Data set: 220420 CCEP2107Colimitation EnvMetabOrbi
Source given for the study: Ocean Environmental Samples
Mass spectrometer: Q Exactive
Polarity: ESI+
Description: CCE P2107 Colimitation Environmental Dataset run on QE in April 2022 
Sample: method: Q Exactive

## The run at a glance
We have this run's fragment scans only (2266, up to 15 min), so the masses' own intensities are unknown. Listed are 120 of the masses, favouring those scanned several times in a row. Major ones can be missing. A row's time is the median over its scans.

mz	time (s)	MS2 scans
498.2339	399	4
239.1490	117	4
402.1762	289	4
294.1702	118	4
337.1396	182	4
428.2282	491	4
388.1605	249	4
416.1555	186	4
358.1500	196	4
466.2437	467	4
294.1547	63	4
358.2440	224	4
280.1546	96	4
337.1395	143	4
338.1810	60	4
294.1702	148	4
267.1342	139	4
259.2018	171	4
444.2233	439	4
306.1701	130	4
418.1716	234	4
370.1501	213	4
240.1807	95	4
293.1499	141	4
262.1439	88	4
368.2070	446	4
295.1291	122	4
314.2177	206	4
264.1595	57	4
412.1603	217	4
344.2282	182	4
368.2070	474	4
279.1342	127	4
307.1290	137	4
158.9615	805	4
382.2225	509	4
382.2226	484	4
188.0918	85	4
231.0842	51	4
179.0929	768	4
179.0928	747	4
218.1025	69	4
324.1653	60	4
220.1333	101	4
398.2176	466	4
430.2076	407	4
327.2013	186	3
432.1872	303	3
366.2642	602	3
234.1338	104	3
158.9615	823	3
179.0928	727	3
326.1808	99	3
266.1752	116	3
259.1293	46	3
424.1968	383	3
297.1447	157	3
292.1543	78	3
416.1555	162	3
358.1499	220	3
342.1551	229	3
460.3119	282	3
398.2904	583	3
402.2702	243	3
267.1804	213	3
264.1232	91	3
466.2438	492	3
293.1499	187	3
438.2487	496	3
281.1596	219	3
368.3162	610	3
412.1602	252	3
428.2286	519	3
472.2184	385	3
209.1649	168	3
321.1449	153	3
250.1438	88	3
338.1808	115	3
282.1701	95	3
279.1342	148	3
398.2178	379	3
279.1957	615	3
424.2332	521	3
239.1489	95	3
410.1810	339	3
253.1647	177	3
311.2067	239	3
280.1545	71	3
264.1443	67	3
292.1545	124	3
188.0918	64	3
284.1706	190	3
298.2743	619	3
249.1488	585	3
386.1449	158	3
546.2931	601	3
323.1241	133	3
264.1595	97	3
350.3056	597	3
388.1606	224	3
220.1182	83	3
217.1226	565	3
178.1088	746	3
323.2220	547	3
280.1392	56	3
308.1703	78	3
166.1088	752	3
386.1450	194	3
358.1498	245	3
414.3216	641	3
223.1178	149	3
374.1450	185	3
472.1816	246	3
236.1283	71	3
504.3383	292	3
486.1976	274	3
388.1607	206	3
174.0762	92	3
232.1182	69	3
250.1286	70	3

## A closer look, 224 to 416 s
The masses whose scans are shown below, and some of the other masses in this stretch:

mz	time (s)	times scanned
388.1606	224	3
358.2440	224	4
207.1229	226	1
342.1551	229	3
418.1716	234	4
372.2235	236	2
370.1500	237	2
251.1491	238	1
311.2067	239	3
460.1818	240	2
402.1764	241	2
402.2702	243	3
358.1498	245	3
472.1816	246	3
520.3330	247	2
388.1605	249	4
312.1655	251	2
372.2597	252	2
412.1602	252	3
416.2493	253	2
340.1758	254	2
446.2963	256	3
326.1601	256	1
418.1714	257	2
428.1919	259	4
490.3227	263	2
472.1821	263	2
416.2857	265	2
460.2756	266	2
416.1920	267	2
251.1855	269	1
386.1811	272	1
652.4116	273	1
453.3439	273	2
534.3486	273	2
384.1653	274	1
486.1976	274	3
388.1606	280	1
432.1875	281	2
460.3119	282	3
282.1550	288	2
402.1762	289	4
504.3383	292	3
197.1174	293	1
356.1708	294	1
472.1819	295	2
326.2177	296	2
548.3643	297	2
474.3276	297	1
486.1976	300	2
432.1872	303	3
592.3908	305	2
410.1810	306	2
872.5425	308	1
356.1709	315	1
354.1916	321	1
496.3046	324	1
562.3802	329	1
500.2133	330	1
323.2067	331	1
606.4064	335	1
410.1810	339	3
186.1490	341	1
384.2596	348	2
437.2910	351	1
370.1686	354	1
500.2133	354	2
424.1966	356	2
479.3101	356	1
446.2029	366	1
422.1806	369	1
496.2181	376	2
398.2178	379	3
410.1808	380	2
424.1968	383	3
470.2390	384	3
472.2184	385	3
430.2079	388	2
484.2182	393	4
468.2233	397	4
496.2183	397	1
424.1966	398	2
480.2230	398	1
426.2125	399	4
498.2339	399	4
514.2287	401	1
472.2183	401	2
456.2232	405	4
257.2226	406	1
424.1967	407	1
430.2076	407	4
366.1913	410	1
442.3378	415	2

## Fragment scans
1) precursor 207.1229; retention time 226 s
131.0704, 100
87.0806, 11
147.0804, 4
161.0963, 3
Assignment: Tentative composition C9H19O5+.
Chance of each structure for C9H18O5 [M+H]+: 2-(2-hydroxypropoxy)propyl 2-hydroxypropanoate, CC(O)COC(C)COC(=O)C(C)O 13%; CC(O)COCC(C)OC(=O)C(C)O (in silico) 5%; none of these 82%
Annotated peaks: 87.0806: C5H11O+; 131.0704: C6H11O3+ (C3H8O2 lost)

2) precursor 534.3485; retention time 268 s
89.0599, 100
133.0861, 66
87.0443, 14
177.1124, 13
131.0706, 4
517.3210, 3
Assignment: C23H52NO12+; most likely C23H48O12 as [M+NH4]+. No structure assigned. Likely class: Organooxygen compounds.
Annotated peaks: 87.0443: C4H7O2+; 89.0599: C4H9O2+; 131.0706: C6H11O3+; 133.0861: C6H13O3+; 177.1124: C8H17O4+

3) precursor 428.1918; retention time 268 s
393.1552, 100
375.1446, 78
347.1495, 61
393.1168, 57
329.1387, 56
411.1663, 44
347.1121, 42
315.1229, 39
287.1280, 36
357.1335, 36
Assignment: C20H30NO9+; most likely C20H26O9 as [M+NH4]+. No structure assigned.
Annotated peaks: 287.1280: C17H19O4+; 315.1229: C18H19O5+; 329.1387: C19H21O5+; 347.1121: C18H19O7+; 347.1495: C19H23O6+; 357.1335: C20H21O6+; 375.1446: C20H23O7+ (2 H2O + NH3 lost); 393.1552: C20H25O8+ (H2O + NH3 lost); 411.1663: C20H27O9+ (NH3 lost)

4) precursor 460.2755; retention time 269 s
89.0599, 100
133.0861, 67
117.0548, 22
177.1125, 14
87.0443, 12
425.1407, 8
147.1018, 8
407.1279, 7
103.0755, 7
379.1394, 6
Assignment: C19H42NO11+; most likely C19H38O11 as [M+NH4]+. No structure assigned. Likely class: Carboxylic acids and derivatives.
Chance of each structure for C19H38O11 [M+NH4]+: COC(=O)COCCOCCOCCOCCOCCOCCOCCOCCO 22%; O=C(O)CCOCCOCCOCCOCCOCCOCCOCCOCCO 7%; none of these 71%
Annotated peaks: 87.0443: C4H7O2+; 89.0599: C4H9O2+; 103.0755: C5H11O2+; 117.0548: C5H9O3+; 133.0861: C6H13O3+; 147.1018: C7H15O3+; 177.1125: C8H17O4+

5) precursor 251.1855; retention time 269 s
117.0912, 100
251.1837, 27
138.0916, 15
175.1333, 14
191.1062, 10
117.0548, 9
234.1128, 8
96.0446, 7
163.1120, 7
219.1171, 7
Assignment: C12H27O5+; most likely C12H26O5 as [M+H]+. No structure assigned. Likely class: Organooxygen compounds.
Annotated peaks: 117.0548: C5H9O3+; 117.0912: C6H13O2+; 163.1120: C11H15O+; 175.1333: C9H19O3+ (C3H8O2 lost); 251.1837: C12H27O5+ precursor

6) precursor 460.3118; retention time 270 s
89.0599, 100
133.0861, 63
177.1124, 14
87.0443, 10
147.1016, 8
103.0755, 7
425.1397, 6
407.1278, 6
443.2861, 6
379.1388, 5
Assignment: C20H46NO10+; most likely C20H42O10 as [M+NH4]+. No structure assigned.
Annotated peaks: 87.0443: C4H7O2+; 89.0599: C4H9O2+; 103.0755: C5H11O2+; 133.0861: C6H13O3+; 147.1016: C7H15O3+; 177.1124: C8H17O4+; 443.2861: C20H43O10+ (NH3 lost)

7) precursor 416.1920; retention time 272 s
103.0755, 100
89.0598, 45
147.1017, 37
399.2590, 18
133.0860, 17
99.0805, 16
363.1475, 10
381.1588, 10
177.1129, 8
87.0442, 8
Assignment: C19H30NO9+; most likely C19H26O9 as [M+NH4]+. No structure assigned.
Annotated peaks: 87.0442: C4H7O2+; 89.0598: C4H9O2+; 99.0805: C6H11O+; 103.0755: C5H11O2+; 133.0860: C6H13O3+; 147.1017: C7H15O3+; 177.1129: C8H17O4+

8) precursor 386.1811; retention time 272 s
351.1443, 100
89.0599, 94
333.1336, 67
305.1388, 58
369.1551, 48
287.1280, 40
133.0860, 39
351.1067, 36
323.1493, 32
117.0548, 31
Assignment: C18H28NO8+; most likely C18H24O8 as [M+NH4]+. No structure assigned.
Annotated peaks: 89.0599: C4H9O2+; 117.0548: C5H9O3+; 133.0860: C6H13O3+; 287.1280: C17H19O4+; 305.1388: C17H21O5+; 323.1493: C17H23O6+ (CH5NO2 lost); 333.1336: C18H21O6+ (2 H2O + NH3 lost); 351.1443: C18H23O7+ (H2O + NH3 lost); 369.1551: C18H25O8+ (NH3 lost)

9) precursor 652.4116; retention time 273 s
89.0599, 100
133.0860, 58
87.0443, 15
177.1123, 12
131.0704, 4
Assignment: [M+NH4]+ of C28H58O15. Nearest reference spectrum HO-PEG14-OH, OCCOCCOCCOCCOCCOCCOCCOCCOCCOCCOCCOCCOCCOCCO; the fit is partial, so an isomer is as likely.
Annotated peaks: 87.0443: C4H7O2+; 89.0599: C4H9O2+; 131.0704: C6H11O3+; 133.0860: C6H13O3+; 177.1123: C8H17O4+

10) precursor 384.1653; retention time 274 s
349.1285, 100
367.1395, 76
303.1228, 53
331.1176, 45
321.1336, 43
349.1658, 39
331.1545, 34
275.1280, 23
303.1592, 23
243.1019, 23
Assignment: Composition C18H26NO8+; not identified further.
Annotated peaks: 243.1019: C15H15O3+; 275.1280: C16H19O4+; 303.1228: C17H19O5+; 321.1336: C17H21O6+ (CH5NO2 lost); 331.1176: C18H19O6+ (2 H2O + NH3 lost); 349.1285: C18H21O7+ (H2O + NH3 lost); 367.1395: C18H23O8+ (NH3 lost)

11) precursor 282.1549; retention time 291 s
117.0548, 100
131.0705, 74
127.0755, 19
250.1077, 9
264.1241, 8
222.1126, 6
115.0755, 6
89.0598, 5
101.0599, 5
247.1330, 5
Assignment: C11H24NO7+; most likely C11H20O7 as [M+NH4]+. No structure assigned.
Annotated peaks: 89.0598: C4H9O2+; 101.0599: C5H9O2+; 115.0755: C6H11O2+; 117.0548: C5H9O3+; 127.0755: C7H11O2+; 131.0705: C6H11O3+

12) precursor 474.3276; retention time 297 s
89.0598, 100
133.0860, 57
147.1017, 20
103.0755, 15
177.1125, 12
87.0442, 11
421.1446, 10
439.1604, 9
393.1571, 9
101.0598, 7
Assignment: C21H48NO10+; most likely C21H44O10 as [M+NH4]+. No structure assigned.
Annotated peaks: 87.0442: C4H7O2+; 89.0598: C4H9O2+; 101.0598: C5H9O2+; 103.0755: C5H11O2+; 133.0860: C6H13O3+; 147.1017: C7H15O3+; 177.1125: C8H17O4+

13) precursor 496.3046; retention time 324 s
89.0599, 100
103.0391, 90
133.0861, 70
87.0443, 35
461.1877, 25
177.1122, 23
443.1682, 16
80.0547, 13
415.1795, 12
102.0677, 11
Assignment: Small ions: 133.0861 C6H13O3+, 103.0391 C4H7O3+, 89.0599 C4H9O2+, 87.0443 C4H7O2+. Possible markers: 133.0861 (polyethylene glycol unit), 89.0599 (polyethylene glycol unit). Ranked ion formulas (unconfirmed): C23H47NO8P+, score 0.13. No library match.

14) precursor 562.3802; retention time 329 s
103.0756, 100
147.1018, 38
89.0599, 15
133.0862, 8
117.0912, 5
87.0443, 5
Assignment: C25H56NO12+; most likely C25H52O12 as [M+NH4]+. No structure assigned.
Chance of each structure for C25H52O12 [M+NH4]+: COCCOCCOCCOCCCOCCOCCOCCOCCOCCOCCOCCOC (in silico) 7%; CCOCCOCCOCCOCCOCCOCCOCCOCCOCCOCCOCCOC 6%; none of these 87%
Annotated peaks: 87.0443: C4H7O2+; 89.0599: C4H9O2+; 103.0756: C5H11O2+; 117.0912: C6H13O2+; 133.0862: C6H13O3+; 147.1018: C7H15O3+

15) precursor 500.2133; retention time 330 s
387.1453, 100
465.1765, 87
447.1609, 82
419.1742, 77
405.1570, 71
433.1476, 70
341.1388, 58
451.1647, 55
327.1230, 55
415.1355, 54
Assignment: Composition C23H34NO11+; not identified further.
Annotated peaks: 341.1388: C20H21O5+; 387.1453: C21H23O7+; 465.1765: C23H29O10+ (H2O + NH3 lost)

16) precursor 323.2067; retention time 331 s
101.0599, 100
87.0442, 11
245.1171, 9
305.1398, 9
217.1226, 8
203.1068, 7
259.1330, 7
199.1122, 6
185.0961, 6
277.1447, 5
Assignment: Tentative composition C15H31O7+. Another ion of the same compound would help confirm this.
Annotated peaks: 87.0442: C4H7O2+; 101.0599: C5H9O2+

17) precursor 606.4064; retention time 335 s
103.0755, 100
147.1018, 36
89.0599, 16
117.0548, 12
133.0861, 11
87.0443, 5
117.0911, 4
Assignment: C27H60NO13+; most likely C27H56O13 as [M+NH4]+. No structure assigned.
Annotated peaks: 87.0443: C4H7O2+; 89.0599: C4H9O2+; 103.0755: C5H11O2+; 117.0548: C5H9O3+; 133.0861: C6H13O3+; 147.1018: C7H15O3+

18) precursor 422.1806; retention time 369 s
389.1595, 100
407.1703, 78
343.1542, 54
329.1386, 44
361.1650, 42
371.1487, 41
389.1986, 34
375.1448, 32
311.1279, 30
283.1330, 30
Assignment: Likely metal adduct ion.

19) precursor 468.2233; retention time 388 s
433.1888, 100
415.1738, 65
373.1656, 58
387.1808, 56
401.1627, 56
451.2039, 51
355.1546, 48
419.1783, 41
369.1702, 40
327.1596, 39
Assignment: Composition C23H34NO9+; not identified further.
Annotated peaks: 327.1596: C20H23O4+; 355.1546: C21H23O5+; 369.1702: C22H25O5+; 373.1656: C21H25O6+; 387.1808: C22H27O6+

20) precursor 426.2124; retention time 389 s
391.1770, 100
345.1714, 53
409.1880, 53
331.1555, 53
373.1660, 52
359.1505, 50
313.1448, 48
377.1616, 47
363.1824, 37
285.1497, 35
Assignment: C21H32NO8+; most likely C21H28O8 as [M+NH4]+. No structure assigned.

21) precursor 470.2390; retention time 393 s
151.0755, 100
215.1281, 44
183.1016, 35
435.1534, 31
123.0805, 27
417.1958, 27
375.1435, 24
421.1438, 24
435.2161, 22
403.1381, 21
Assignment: C23H36NO9+; most likely C23H32O9 as [M+NH4]+. No structure assigned. A better scan would help confirm this.
Annotated peaks: 123.0805: C8H11O+; 151.0755: C9H11O2+; 183.1016: C10H15O3+; 215.1281: C11H19O4+; 375.1435: C20H23O7+

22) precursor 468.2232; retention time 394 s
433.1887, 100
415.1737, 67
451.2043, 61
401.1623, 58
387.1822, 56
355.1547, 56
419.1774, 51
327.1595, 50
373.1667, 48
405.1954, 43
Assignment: C23H34NO9+; most likely C23H30O9 as [M+NH4]+. No structure assigned.

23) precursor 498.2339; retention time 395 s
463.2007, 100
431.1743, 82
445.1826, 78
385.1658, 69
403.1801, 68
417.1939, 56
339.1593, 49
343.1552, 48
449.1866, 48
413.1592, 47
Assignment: Composition C24H36NO10+; not identified further.
Annotated peaks: 339.1593: C21H23O4+; 385.1658: C22H25O6+; 413.1592: C23H25O7+

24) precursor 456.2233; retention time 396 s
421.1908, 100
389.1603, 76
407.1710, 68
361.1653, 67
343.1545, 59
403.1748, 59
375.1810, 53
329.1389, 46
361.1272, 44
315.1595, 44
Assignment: C22H34NO9+; most likely C22H30O9 as [M+NH4]+. No structure assigned.
Annotated peaks: 315.1595: C19H23O4+; 329.1389: C19H21O5+; 343.1545: C20H23O5+; 361.1653: C20H25O6+; 375.1810: C21H27O6+; 389.1603: C21H25O7+; 403.1748: C22H27O7+ (2 H2O + NH3 lost); 407.1710: C21H27O8+

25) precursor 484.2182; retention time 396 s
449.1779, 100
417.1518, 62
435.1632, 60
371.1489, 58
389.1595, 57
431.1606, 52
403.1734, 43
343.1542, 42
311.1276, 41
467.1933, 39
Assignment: C23H34NO10+; most likely C23H30O10 as [M+NH4]+. No structure assigned.
Annotated peaks: 343.1542: C20H23O5+; 371.1489: C21H23O6+; 389.1595: C21H25O7+

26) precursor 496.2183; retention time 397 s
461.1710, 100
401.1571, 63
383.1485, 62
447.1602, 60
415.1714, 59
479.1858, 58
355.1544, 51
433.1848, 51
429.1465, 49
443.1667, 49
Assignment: C24H34NO10+; most likely C24H30O10 as [M+NH4]+. No structure assigned.
Annotated peaks: 355.1544: C21H23O5+; 383.1485: C22H23O6+

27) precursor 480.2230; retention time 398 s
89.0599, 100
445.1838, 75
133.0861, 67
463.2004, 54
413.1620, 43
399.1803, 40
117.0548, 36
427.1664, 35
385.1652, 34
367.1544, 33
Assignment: Composition C24H34NO9+; not identified further.
Chance of each structure for C24H30O9 [M+NH4]+: COC(=O)C1CC(OC(C)=O)C(=O)C2C1(C)CCC1C(=O)OC(C(O)c3ccco3)CC12C 15%; Retrocalamin, COC(=O)CC(O)C1(C)CC(=O)C(O)C2(C)C1CCC1(C)C(c3ccoc3)OC(=O)C3OC312 8%; none of these 77%
Annotated peaks: 89.0599: C4H9O2+; 117.0548: C5H9O3+; 133.0861: C6H13O3+; 367.1544: C22H23O5+; 385.1652: C22H25O6+; 399.1803: C23H27O6+

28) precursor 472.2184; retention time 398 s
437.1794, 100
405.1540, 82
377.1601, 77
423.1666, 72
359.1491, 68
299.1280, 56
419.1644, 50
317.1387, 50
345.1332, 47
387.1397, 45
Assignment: C22H34NO10+; most likely C22H30O10 as [M+NH4]+. No structure assigned.
Annotated peaks: 345.1332: C19H21O6+; 359.1491: C20H23O6+; 377.1601: C20H25O7+; 405.1540: C21H25O8+; 423.1666: C21H27O9+

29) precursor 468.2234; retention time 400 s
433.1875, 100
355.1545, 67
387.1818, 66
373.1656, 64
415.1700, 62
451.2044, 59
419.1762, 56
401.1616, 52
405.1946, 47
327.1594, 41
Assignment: C23H34NO9+; most likely C23H30O9 as [M+NH4]+. No structure assigned. A better scan would help confirm this.
Annotated peaks: 327.1594: C20H23O4+; 355.1545: C21H23O5+; 373.1656: C21H25O6+; 387.1818: C22H27O6+; 433.1875: C23H29O8+ (H2O + NH3 lost)

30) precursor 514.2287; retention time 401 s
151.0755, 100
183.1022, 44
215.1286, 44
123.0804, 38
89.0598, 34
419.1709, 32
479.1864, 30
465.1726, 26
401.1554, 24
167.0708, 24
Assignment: C24H36NO11+; most likely C24H32O11 as [M+NH4]+. No structure assigned.
Annotated peaks: 89.0598: C4H9O2+; 123.0804: C8H11O+; 151.0755: C9H11O2+; 167.0708: C9H11O3+; 183.1022: C10H15O3+; 215.1286: C11H19O4+; 419.1709: C22H27O8+

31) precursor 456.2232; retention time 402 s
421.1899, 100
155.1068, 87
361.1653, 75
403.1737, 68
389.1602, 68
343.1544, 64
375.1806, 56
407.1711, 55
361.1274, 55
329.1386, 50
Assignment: C22H34NO9+; most likely C22H30O9 as [M+NH4]+. No structure assigned.
Annotated peaks: 155.1068: C9H15O2+; 329.1386: C19H21O5+; 343.1544: C20H23O5+; 361.1653: C20H25O6+; 375.1806: C21H27O6+; 389.1602: C21H25O7+; 407.1711: C21H27O8+

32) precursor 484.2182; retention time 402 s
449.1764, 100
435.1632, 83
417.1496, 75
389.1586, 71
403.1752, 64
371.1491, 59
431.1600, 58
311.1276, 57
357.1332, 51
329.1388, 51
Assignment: C23H34NO10+; most likely C23H30O10 as [M+NH4]+. No structure assigned.
Annotated peaks: 357.1332: C20H21O6+; 371.1491: C21H23O6+; 403.1752: C22H27O7+

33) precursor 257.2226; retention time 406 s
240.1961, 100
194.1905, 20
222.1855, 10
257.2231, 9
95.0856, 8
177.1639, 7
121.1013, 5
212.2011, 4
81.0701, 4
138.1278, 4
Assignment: C14H29N2O2+; most likely C14H28N2O2 as [M+H]+. No structure assigned.
Chance of each structure: tetradecanediamide, NC(=O)CCCCCCCCCCCCC(N)=O as [M+H]+ 44%; 13-cyanotridecanoic acid, N#CCCCCCCCCCCCCC(=O)O as [M+NH4]+ 7%; none of these 49%
Annotated peaks: 95.0856: C7H11+; 121.1013: C9H13+; 177.1639: C13H21+; 194.1905: C13H24N+ (CH5NO2 lost); 222.1855: C14H24NO+ (H2O + NH3 lost); 240.1961: C14H26NO2+ (NH3 lost); 257.2231: C14H29N2O2+ precursor

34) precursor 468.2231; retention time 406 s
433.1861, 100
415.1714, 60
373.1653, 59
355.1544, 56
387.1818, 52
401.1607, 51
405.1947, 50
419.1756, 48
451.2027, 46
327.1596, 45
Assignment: C23H34NO9+; most likely C23H30O9 as [M+NH4]+. No structure assigned. A better scan would help confirm this.
Annotated peaks: 327.1596: C20H23O4+; 355.1544: C21H23O5+; 373.1653: C21H25O6+; 387.1818: C22H27O6+; 401.1607: C22H25O7+; 433.1861: C23H29O8+ (H2O + NH3 lost)

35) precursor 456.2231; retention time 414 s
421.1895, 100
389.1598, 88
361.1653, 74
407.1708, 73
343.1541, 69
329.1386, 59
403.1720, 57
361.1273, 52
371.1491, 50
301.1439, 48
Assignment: C22H34NO9+; most likely C22H30O9 as [M+NH4]+. No structure assigned.
Annotated peaks: 329.1386: C19H21O5+; 343.1541: C20H23O5+; 361.1653: C20H25O6+; 371.1491: C21H23O6+; 389.1598: C21H25O7+; 407.1708: C21H27O8+

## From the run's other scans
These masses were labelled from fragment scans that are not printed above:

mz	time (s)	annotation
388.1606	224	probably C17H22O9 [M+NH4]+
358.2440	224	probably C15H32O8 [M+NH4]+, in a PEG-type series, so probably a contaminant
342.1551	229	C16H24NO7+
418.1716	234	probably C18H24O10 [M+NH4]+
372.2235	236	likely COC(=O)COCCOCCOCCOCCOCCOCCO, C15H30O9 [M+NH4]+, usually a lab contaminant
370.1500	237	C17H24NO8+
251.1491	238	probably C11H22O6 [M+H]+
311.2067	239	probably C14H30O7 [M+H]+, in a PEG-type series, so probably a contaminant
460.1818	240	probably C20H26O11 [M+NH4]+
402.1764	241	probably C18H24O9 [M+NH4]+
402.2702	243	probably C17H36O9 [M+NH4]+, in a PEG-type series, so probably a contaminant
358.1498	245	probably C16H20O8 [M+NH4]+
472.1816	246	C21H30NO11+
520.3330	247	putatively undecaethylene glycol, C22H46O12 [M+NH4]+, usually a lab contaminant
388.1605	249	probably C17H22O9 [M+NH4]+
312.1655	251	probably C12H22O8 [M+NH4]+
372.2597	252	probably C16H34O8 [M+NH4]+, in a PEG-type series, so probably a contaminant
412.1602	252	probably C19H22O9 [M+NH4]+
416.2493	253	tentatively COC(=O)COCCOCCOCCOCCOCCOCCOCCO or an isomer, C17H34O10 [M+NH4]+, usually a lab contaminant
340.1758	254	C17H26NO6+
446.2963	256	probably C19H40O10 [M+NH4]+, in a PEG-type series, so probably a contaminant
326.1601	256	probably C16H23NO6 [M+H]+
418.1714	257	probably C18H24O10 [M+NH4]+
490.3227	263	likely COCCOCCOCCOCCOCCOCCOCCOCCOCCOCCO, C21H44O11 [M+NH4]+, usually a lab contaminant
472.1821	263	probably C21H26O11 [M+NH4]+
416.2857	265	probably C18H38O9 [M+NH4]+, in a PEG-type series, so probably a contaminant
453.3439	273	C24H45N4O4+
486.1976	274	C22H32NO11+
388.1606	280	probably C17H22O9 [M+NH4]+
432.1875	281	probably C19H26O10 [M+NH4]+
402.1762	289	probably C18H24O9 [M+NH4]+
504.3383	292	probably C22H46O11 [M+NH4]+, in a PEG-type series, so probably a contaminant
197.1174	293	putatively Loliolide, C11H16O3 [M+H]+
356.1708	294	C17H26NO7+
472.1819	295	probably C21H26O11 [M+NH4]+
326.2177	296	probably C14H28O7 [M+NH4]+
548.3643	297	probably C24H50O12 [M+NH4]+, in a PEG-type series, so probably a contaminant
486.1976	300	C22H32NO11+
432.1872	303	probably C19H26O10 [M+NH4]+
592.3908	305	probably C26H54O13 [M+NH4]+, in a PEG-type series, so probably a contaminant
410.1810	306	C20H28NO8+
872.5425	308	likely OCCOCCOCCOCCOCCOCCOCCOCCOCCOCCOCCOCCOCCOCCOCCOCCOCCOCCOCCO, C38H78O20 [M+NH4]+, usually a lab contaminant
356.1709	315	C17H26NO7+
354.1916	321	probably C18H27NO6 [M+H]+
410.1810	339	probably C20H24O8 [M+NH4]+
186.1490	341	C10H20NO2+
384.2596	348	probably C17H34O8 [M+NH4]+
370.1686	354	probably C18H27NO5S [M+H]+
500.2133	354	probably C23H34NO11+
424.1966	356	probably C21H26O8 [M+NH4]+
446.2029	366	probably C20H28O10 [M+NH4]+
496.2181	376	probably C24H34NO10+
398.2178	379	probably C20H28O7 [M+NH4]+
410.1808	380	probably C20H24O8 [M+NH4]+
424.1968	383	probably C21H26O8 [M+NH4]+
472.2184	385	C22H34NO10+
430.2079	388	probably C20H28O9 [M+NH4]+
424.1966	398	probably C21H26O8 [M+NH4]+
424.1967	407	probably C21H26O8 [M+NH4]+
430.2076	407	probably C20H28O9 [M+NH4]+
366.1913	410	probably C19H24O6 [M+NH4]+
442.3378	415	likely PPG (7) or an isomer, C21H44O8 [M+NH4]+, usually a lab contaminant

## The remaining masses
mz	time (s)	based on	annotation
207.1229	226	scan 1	tentatively C9H19O5+
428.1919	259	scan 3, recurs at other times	probably C20H26O9 [M+NH4]+ (perhaps background, or a peak's tail)
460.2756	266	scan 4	probably C19H38O11 [M+NH4]+, in a PEG-type series, so probably a contaminant
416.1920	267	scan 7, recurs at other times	probably C19H26O9 [M+NH4]+ (perhaps background, or a peak's tail)
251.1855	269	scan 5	probably C12H26O5 [M+H]+
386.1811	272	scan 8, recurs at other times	probably C18H24O8 [M+NH4]+ (perhaps background, or a peak's tail)
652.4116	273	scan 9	tentatively HO-PEG14-OH or an isomer, C28H58O15 [M+NH4]+, usually a lab contaminant
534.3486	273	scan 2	probably C23H48O12 [M+NH4]+, in a PEG-type series, so probably a contaminant
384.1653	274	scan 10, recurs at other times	C18H26NO8+ (perhaps background, or a peak's tail)
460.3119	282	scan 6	probably C20H42O10 [M+NH4]+, in a PEG-type series, so probably a contaminant
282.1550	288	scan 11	probably C11H20O7 [M+NH4]+
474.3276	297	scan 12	probably C21H44O10 [M+NH4]+
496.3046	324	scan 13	unknown
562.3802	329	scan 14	probably C25H52O12 [M+NH4]+
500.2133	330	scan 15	C23H34NO11+
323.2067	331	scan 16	tentatively C15H31O7+
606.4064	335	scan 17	probably C27H56O13 [M+NH4]+
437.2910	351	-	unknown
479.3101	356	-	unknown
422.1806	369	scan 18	probably a metal adduct ion
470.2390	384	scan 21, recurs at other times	probably C23H32O9 [M+NH4]+ (perhaps background, or a peak's tail)
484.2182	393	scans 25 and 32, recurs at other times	probably C23H30O10 [M+NH4]+ (perhaps background, or a peak's tail)
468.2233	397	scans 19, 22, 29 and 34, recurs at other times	probably C23H30O9 [M+NH4]+ (perhaps background, or a peak's tail)
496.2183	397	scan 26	probably C24H30O10 [M+NH4]+
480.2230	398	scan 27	C24H34NO9+
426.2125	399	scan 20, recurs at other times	probably C21H28O8 [M+NH4]+ (perhaps background, or a peak's tail)
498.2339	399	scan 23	C24H36NO10+
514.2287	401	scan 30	probably C24H32O11 [M+NH4]+
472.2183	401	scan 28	probably C22H30O10 [M+NH4]+
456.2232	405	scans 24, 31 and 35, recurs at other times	probably C22H30O9 [M+NH4]+ (perhaps background, or a peak's tail)
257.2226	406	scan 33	probably C14H28N2O2 [M+H]+